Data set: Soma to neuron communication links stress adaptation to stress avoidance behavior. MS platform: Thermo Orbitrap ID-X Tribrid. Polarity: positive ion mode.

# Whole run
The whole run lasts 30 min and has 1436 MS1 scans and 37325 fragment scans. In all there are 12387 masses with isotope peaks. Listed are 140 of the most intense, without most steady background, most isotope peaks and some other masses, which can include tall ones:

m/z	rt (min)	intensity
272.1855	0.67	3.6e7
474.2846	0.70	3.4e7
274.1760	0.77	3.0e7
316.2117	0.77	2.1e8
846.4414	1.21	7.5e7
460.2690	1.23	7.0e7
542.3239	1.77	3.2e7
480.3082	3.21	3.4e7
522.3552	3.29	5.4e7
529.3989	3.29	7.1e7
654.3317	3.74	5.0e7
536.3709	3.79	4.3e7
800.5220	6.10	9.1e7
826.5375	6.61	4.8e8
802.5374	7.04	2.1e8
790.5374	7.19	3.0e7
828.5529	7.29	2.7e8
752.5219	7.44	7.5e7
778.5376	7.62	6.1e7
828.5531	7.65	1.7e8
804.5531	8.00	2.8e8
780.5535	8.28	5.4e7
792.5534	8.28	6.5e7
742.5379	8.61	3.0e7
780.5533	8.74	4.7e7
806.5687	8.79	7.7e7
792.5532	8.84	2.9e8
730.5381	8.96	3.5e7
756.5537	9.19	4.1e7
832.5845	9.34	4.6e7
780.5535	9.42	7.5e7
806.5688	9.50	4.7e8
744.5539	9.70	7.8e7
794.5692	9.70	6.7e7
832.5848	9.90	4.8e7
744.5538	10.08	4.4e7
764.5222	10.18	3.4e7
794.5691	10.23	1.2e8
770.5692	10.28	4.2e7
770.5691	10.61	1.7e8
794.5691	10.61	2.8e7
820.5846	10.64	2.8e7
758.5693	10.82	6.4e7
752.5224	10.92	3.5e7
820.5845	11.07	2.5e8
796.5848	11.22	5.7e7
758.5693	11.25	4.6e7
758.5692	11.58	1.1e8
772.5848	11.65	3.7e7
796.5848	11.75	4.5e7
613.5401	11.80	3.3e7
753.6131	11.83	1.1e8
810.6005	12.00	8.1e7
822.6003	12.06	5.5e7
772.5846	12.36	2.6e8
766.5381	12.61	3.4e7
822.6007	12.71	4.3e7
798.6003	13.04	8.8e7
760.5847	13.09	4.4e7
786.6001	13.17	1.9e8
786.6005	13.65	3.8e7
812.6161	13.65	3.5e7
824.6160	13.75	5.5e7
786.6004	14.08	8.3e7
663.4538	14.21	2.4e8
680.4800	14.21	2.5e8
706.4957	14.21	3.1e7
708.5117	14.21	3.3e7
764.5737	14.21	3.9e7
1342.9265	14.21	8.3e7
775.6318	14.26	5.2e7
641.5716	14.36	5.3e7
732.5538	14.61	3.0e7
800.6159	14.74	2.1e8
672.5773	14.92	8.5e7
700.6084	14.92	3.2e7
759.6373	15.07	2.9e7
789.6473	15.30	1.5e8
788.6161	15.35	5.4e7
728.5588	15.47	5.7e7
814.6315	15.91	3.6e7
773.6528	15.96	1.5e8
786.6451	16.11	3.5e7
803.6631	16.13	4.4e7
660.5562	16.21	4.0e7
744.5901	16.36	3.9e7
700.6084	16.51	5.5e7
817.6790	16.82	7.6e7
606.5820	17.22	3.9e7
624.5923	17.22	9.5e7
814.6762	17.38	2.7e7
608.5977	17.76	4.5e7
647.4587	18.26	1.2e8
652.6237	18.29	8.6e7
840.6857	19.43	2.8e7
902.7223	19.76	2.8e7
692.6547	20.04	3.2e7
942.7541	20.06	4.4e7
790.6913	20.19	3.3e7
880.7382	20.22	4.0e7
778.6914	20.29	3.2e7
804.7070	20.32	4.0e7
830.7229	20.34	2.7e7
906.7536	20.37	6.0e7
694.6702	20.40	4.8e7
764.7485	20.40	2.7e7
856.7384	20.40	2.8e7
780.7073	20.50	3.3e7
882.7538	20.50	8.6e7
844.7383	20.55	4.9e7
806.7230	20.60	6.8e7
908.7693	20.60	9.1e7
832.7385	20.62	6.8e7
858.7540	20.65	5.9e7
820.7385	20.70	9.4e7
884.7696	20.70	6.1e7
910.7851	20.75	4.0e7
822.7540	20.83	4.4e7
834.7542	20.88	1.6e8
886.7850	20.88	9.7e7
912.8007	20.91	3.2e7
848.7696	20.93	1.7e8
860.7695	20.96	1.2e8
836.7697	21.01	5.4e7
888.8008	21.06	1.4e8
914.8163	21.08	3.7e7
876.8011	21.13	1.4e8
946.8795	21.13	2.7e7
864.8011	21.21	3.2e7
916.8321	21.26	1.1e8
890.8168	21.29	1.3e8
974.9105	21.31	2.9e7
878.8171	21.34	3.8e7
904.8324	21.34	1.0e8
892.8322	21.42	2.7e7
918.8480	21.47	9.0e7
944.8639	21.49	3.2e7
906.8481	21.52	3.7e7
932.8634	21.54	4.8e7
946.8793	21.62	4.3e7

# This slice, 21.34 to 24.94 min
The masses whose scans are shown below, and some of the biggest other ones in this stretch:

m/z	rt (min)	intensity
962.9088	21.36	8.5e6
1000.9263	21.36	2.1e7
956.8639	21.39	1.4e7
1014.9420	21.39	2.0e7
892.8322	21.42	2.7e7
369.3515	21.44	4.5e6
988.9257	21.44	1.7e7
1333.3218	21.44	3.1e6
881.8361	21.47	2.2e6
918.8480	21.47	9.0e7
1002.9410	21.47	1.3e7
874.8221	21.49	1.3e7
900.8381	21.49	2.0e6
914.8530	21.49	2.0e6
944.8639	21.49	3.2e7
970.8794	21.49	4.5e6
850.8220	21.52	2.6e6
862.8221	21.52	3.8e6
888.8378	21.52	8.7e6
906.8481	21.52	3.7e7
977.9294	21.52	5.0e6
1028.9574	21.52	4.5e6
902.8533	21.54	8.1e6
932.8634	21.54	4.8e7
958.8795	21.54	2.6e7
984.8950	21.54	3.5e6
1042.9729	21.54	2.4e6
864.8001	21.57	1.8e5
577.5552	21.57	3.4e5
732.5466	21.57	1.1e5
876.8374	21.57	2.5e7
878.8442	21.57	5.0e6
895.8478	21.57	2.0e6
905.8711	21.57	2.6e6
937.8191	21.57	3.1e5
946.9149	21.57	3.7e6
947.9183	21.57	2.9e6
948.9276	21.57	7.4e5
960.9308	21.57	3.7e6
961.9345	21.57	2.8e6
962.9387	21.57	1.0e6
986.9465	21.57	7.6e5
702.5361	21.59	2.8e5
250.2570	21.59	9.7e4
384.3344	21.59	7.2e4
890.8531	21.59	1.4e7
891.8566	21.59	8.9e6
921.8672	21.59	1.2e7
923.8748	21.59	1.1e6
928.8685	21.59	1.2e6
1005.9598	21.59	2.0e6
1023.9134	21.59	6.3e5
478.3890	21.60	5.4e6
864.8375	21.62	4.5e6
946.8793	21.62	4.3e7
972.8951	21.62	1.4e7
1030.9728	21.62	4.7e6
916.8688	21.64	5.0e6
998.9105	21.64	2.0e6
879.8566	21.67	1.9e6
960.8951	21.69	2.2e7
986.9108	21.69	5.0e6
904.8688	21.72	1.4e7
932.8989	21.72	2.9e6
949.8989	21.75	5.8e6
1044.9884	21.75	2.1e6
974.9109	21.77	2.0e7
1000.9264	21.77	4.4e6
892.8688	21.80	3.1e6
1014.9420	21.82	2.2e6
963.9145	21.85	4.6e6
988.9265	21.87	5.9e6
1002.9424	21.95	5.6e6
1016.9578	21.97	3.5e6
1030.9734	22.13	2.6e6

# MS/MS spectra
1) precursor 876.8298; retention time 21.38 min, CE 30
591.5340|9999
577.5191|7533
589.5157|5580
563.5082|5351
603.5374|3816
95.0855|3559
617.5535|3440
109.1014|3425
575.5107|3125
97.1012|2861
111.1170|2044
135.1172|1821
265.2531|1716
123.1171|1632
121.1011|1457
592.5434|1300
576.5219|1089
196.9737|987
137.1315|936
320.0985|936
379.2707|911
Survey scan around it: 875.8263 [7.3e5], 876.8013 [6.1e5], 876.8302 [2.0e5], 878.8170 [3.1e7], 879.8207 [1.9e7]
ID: Best ion formula, uncertain: C56H108NO5+. The spectrum may be mixed.

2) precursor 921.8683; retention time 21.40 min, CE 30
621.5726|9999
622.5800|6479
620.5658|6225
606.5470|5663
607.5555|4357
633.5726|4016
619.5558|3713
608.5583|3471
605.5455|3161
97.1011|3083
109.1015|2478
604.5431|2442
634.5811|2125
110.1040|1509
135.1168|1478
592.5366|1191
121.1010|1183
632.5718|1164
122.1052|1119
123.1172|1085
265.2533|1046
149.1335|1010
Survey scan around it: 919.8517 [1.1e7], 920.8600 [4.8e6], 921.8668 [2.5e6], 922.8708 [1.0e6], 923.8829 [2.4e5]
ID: Best ion formula, uncertain: C58H114NO6+. The selected precursor is its M+1 isotope peak.

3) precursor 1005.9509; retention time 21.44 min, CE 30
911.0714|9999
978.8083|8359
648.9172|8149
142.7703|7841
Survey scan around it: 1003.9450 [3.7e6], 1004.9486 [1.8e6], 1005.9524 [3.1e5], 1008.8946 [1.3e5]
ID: Best ion formula, uncertain: C63H125N2O6+. Another ion of the same compound would help confirm this. Some main peaks are unassigned, so the spectrum may be mixed.

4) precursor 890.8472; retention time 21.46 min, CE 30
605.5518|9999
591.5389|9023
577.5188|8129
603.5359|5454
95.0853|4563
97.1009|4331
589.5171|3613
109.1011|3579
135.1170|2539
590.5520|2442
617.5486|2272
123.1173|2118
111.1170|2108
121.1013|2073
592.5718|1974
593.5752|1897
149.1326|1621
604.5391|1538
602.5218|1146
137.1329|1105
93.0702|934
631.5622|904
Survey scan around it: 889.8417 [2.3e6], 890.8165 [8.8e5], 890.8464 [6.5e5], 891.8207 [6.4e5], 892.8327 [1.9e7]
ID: Fragments with one fitting formula: 149.1326 C11H17+, 135.1170 C10H15+, 121.1013 C9H13+, 111.1170 C8H15+, 109.1011 C8H13+, 97.1009 C7H13+, 95.0853 C7H11+, 93.0702 C7H9+. No confident formula. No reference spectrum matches. The spectrum may be mixed.

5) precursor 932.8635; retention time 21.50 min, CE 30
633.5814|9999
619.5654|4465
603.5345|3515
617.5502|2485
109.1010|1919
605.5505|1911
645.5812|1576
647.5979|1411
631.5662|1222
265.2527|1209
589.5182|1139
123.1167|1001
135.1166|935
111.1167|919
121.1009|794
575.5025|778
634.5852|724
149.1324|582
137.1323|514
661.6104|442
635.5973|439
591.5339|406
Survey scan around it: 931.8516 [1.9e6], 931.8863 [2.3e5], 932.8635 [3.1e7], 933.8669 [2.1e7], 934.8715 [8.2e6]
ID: Lipid: TG 56:2 (C59H110O6, [M+NH4]+). Sum composition; the individual chains are not resolved.
Fragment ions:
m/z 109.1010 C8H13+
m/z 111.1167 C8H15+
m/z 121.1009 C9H13+
m/z 123.1167 C9H15+
m/z 135.1166 C10H15+
m/z 137.1323 C10H17+
m/z 149.1324 C11H17+
m/z 265.2527 C18H33O+
m/z 575.5025 C37H67O4+
m/z 589.5182 C38H69O4+
m/z 591.5339 C38H71O4+
m/z 603.5345 C39H71O4+
m/z 605.5505 C39H73O4+
m/z 617.5502 C40H73O4+
m/z 619.5654 C40H75O4+
m/z 631.5662 C41H75O4+
m/z 633.5814 C41H77O4+
m/z 635.5973 C41H79O4+
m/z 645.5812 C42H77O4+
m/z 647.5979 C42H79O4+
m/z 661.6104 C43H81O4+

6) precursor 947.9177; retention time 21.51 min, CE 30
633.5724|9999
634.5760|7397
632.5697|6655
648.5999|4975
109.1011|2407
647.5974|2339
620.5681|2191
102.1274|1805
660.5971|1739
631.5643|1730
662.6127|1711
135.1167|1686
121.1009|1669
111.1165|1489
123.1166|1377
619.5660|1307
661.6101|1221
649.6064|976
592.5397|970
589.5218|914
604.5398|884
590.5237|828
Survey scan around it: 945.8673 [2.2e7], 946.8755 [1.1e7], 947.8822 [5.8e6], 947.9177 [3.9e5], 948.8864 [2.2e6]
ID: Fragments with one fitting formula: 135.1167 C10H15+, 123.1166 C9H15+, 121.1009 C9H13+, 111.1165 C8H15+, 109.1011 C8H13+, 102.1274 C6H16N+. No confident formula. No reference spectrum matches. The spectrum may be mixed.

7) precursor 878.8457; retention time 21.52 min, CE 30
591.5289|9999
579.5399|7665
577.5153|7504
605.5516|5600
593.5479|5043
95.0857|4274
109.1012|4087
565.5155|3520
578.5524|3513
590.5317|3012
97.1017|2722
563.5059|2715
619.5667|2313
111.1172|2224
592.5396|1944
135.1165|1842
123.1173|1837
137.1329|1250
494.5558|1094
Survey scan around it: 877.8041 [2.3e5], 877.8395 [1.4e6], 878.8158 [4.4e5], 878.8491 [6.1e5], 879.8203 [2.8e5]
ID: Fragments with one fitting formula: 135.1165 C10H15+, 109.1012 C8H13+, 95.0857 C7H11+. No confident formula. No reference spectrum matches.

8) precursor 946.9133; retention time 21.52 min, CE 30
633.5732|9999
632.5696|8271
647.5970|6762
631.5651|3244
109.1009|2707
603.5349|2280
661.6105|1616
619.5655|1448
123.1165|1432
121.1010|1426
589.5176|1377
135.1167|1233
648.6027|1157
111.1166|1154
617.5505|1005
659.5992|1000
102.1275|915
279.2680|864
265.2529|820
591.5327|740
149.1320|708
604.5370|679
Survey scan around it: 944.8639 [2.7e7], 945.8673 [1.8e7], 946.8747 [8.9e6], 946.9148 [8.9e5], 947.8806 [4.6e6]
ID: Fragments with one fitting formula: 149.1320 C11H17+, 135.1167 C10H15+, 123.1165 C9H15+, 121.1010 C9H13+, 111.1166 C8H15+, 109.1009 C8H13+, 102.1275 C6H16N+. No confident formula. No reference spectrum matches. The spectrum may be mixed.

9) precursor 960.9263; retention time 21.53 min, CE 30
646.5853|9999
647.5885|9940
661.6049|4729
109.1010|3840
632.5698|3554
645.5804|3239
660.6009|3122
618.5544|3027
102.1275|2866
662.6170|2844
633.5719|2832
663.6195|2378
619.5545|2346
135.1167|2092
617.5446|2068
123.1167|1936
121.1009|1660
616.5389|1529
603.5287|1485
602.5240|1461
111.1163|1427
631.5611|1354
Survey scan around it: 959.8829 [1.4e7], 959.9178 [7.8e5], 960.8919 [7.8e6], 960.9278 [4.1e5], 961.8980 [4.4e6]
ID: Fragments with one fitting formula: 135.1167 C10H15+, 123.1167 C9H15+, 121.1009 C9H13+, 111.1163 C8H15+, 109.1010 C8H13+, 102.1275 C6H16N+. No confident formula. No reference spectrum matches. The spectrum may be mixed.

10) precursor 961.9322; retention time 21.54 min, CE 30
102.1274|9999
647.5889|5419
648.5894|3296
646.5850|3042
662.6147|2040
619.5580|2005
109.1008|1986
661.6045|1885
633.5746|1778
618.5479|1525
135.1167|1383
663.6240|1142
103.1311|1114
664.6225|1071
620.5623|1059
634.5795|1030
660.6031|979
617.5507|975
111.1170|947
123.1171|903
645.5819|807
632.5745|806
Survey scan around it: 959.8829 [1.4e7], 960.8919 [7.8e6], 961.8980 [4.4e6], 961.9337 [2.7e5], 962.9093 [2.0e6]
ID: Fragments with one fitting formula: 135.1167 C10H15+, 111.1170 C8H15+, 109.1008 C8H13+, 102.1274 C6H16N+. No confident formula. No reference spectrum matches. The spectrum may be mixed.

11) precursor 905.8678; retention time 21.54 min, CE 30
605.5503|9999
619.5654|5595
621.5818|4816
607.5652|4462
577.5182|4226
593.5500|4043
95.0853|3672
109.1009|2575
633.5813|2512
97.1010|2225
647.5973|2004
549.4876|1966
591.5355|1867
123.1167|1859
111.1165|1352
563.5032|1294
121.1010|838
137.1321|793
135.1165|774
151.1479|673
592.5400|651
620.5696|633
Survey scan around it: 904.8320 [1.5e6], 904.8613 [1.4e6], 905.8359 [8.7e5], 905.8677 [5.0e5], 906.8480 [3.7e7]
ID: Fragments with one fitting formula: 151.1479 C11H19+, 137.1321 C10H17+, 135.1165 C10H15+, 123.1167 C9H15+, 121.1010 C9H13+, 111.1165 C8H15+, 109.1009 C8H13+, 97.1010 C7H13+, 95.0853 C7H11+. No confident formula. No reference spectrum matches. The spectrum may be mixed.

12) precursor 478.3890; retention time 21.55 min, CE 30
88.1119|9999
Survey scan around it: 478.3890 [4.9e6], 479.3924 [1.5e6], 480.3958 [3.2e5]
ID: Ion formula C29H52NO4+; adduct and structure open. (p = 0.93). Class: Steroids and steroid derivatives.
Fragment ions:
m/z 88.1119 C5H14N+

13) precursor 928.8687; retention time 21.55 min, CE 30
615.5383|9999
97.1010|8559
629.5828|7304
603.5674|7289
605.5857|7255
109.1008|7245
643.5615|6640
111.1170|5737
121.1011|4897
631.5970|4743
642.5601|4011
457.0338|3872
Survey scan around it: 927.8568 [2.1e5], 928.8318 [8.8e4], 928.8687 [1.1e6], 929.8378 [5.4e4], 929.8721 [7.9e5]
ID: Best ion formula, uncertain: C60H114NO5+.

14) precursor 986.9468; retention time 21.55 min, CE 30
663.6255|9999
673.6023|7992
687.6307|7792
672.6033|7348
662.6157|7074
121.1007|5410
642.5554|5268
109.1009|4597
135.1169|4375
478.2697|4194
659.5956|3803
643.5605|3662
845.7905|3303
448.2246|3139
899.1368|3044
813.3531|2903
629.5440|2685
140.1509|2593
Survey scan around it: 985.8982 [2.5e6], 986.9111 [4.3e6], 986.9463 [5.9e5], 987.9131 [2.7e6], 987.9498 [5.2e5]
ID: Best ion formula, uncertain: C64H124NO5+. Another ion of the same compound would help confirm this. The spectrum may be mixed.

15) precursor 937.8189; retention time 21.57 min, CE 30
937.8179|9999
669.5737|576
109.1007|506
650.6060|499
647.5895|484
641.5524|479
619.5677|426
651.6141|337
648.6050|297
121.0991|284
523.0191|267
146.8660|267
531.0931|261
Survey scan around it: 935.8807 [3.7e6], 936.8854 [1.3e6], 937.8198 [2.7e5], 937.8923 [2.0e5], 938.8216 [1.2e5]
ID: Appears at about the same time as scan 5, and together they fit one molecule, C59H110O6, as [M+NH4]+ there and [M+Na]+ here. So this ion is probably C59H110NaO6+.

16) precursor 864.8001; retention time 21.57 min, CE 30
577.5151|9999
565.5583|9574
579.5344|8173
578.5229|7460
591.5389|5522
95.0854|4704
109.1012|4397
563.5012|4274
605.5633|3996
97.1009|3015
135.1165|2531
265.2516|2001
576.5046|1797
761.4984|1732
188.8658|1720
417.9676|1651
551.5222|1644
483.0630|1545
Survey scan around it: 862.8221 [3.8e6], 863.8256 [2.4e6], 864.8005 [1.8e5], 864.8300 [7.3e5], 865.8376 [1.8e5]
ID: Ion formula C54H106NO6+; adduct and structure open. The spectrum may be mixed.

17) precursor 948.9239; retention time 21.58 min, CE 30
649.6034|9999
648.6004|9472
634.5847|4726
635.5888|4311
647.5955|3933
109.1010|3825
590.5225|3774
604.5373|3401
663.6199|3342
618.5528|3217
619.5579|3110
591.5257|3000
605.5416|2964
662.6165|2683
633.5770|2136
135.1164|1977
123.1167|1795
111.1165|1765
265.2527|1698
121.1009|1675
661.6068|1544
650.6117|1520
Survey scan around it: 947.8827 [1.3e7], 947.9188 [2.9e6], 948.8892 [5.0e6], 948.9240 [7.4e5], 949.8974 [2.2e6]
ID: Fragments with one fitting formula: 135.1164 C10H15+, 123.1167 C9H15+, 121.1009 C9H13+, 111.1165 C8H15+, 109.1010 C8H13+. No confident formula. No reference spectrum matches. The spectrum may be mixed.

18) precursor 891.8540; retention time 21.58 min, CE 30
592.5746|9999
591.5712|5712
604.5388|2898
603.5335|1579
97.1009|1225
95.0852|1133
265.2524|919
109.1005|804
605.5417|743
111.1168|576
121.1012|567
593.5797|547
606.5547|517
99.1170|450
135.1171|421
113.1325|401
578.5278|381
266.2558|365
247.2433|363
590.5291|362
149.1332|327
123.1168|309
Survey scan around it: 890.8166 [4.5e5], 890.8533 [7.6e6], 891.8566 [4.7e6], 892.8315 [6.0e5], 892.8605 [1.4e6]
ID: Ion formula C57H112NO5+; adduct and structure open. The selected precursor is its M+1 isotope peak.

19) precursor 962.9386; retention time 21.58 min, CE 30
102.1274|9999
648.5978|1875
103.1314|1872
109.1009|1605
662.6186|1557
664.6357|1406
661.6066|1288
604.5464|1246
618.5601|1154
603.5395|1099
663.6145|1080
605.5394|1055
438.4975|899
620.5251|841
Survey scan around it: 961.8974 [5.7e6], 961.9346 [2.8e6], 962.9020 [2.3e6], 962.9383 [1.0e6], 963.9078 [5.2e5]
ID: Fragments with one fitting formula: 109.1009 C8H13+, 102.1274 C6H16N+. No confident formula. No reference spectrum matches. The spectrum may be mixed.

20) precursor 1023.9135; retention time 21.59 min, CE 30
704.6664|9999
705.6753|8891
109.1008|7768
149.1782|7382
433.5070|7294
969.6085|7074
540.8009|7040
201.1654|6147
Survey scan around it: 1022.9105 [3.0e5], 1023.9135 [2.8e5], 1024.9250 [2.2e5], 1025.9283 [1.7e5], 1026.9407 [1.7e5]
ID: Ion formula C66H120NO6+; adduct and structure open. The selected precursor is its M+1 isotope peak.

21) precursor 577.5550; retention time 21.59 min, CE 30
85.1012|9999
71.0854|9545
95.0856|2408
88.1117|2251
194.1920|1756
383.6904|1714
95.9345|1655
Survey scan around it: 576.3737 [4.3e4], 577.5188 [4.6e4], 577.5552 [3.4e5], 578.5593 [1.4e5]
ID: Best ion formula, uncertain: C38H73O3+. (p = 0.64).
Fragment ions:
m/z 71.0854 C5H11+
m/z 85.1012 C6H13+
m/z 95.0856 C7H11+
Structure candidates for C38H74O4 [M+H-H2O]+, most likely first:
Glycol distearate, CCCCCCCCCCCCCCCCCC(=O)OCCOC(=O)CCCCCCCCCCCCCCCCC: 0.19
other: 0.81

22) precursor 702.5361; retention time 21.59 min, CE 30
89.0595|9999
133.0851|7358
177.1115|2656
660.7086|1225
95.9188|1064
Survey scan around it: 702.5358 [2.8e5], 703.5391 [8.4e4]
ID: C35H76NO12+; most likely C35H72O12 as [M+NH4]+. No structure assigned. (p = 0.81). Class: Organooxygen compounds.
Fragment ions:
m/z 89.0595 C4H9O2+
m/z 133.0851 C6H13O3+
m/z 177.1115 C8H17O4+
Structure candidates for C35H72O12 [M+NH4]+, most likely first:
CCCCCCCCCCCCCOCCOCCOCCOCCOCCOCCOCCOCCOCCOCCOCCO: 0.49
CC(C)CCCCCCCCCCOCCOCCOCCOCCOCCOCCOCCOCCOCCOCCOCCO: 0.03
other: 0.48

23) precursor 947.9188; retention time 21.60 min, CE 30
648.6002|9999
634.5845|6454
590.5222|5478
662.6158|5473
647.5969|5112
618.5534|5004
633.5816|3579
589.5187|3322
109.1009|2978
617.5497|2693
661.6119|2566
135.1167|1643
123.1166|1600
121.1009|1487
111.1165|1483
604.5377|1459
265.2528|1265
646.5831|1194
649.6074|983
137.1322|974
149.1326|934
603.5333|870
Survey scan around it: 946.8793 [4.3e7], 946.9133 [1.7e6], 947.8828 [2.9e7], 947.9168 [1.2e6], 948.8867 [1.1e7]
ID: Fragments with one fitting formula: 149.1326 C11H17+, 137.1322 C10H17+, 135.1167 C10H15+, 123.1166 C9H15+, 121.1009 C9H13+, 111.1165 C8H15+, 109.1009 C8H13+. No confident formula. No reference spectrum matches. The spectrum may be mixed.

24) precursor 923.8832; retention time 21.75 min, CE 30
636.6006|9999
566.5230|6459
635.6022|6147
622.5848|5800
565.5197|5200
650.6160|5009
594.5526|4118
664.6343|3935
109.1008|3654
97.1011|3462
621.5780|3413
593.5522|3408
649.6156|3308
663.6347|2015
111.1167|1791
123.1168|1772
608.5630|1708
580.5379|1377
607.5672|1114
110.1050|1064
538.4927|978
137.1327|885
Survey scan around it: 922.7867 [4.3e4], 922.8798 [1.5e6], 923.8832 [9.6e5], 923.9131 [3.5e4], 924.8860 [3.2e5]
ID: Ion formula C58H116NO6+; adduct and structure open. The selected precursor is its M+1 isotope peak.

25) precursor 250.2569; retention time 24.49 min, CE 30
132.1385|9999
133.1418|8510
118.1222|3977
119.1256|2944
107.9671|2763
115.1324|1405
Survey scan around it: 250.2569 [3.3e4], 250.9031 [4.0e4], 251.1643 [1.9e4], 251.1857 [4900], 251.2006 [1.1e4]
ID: No confident formula. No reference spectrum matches. The spectrum may be mixed.

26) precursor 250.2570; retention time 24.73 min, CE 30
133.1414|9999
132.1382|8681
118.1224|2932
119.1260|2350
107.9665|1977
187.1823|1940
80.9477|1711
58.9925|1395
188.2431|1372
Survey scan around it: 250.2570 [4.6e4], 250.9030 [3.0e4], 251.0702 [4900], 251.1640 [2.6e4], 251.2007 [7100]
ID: No confident formula. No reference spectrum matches.

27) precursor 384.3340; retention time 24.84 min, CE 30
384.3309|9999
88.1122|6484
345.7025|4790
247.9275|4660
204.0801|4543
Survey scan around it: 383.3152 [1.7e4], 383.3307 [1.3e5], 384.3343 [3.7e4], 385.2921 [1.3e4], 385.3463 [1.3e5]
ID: Ion formula C27H43O+; adduct and structure open. The selected precursor is its M+1 isotope peak.

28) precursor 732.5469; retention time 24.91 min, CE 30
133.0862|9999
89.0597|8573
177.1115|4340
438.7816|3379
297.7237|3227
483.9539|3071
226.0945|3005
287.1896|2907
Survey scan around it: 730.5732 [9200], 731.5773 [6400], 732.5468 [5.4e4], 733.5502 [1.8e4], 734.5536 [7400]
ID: C36H78NO13+; most likely C36H74O13 as [M+NH4]+. No structure assigned. A better scan would help confirm this. (p = 0.75).
Fragment ions:
m/z 89.0597 C4H9O2+
m/z 133.0862 C6H13O3+
m/z 177.1115 C8H17O4+
Structure candidates for C36H74O13 [M+NH4]+, most likely first:
CCCCCCCCCCCCOCCOCCOCCOCCOCCOCCOCCOCCOCCOCCOCCOCCO: 0.25
CCCCCCCOCCOCCOCCOCCOCCOCCOCCOCCOCCOCCOCCOCCOCCCCC: 0.04
other: 0.71

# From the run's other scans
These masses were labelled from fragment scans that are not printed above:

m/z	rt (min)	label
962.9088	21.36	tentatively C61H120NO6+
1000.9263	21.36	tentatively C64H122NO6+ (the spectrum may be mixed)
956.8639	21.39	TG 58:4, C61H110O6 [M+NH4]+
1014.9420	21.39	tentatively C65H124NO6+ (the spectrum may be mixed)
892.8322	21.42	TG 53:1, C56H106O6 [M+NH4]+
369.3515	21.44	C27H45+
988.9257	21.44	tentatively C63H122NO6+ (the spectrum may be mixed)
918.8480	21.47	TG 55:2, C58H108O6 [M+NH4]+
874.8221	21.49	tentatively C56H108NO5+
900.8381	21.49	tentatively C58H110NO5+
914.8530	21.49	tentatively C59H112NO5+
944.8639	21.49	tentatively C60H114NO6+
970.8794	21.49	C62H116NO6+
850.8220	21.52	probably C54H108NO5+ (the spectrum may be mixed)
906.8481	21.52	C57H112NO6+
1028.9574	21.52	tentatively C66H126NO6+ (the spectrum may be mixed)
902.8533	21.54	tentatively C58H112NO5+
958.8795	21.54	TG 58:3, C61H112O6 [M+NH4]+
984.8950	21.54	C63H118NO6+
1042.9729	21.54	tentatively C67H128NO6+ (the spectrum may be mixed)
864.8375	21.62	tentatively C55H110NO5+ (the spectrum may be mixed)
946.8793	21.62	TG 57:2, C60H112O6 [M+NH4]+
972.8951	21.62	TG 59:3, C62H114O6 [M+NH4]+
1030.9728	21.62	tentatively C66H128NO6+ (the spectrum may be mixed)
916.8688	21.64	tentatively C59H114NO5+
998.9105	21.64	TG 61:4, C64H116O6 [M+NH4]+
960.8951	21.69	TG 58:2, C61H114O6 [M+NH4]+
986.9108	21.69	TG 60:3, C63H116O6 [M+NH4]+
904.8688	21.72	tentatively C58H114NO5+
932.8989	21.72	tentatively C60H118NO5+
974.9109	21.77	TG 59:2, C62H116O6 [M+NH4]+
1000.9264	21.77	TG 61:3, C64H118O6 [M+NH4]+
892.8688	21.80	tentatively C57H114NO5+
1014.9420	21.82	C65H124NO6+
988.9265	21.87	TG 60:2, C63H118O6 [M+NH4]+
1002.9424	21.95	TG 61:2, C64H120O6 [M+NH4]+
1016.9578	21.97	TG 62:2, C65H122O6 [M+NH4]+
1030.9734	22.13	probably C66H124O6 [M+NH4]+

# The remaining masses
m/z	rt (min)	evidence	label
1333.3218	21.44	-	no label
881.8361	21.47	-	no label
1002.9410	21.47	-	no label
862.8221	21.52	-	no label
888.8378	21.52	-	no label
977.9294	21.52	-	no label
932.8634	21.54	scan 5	TG 56:2, C59H110O6 [M+NH4]+
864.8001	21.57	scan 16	probably C54H106NO6+ (the spectrum may be mixed)
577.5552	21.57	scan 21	tentatively C38H73O3+
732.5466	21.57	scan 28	probably C36H74O13 [M+NH4]+
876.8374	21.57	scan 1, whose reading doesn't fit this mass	no label
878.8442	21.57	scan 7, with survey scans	probably an isotope peak of 876.8374
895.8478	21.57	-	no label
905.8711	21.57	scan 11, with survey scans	probably an isotope peak of 904.8658
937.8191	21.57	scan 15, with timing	probably [M+Na]+ of the molecule that gives 932.8634 (TG 56:2)
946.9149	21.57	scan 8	no label
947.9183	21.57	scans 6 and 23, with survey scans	probably an isotope peak of 946.9149
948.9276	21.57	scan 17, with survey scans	probably an isotope peak of 946.9149
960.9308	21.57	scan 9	no label
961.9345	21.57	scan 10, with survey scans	probably an isotope peak of 960.9308
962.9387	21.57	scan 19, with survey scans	probably an isotope peak of 960.9308
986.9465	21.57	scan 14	tentatively C64H124NO5+ (the spectrum may be mixed)
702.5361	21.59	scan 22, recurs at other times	probably C35H72O12 [M+NH4]+ (perhaps background, or a peak's tail)
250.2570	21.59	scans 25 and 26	no label
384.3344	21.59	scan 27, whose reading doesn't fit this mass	no label
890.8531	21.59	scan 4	no label
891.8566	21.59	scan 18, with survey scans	probably an isotope peak of 890.8531
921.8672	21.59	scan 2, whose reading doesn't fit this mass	no label
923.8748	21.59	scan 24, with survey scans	probably an isotope peak of 921.8672
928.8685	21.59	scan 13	tentatively C60H114NO5+
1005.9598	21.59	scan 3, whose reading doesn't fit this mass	no label
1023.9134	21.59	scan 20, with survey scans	probably an isotope peak of 1022.9102
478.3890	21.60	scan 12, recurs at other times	C29H52NO4+ (perhaps background, or a peak's tail)
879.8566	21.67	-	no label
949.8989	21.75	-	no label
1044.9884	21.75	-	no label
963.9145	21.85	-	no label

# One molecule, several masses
- At 21.54 min, 2 masses probably come from one molecule, TG 56:2 (C59H110O6): 932.8634 [M+NH4]+ and 937.8191 [M+Na]+.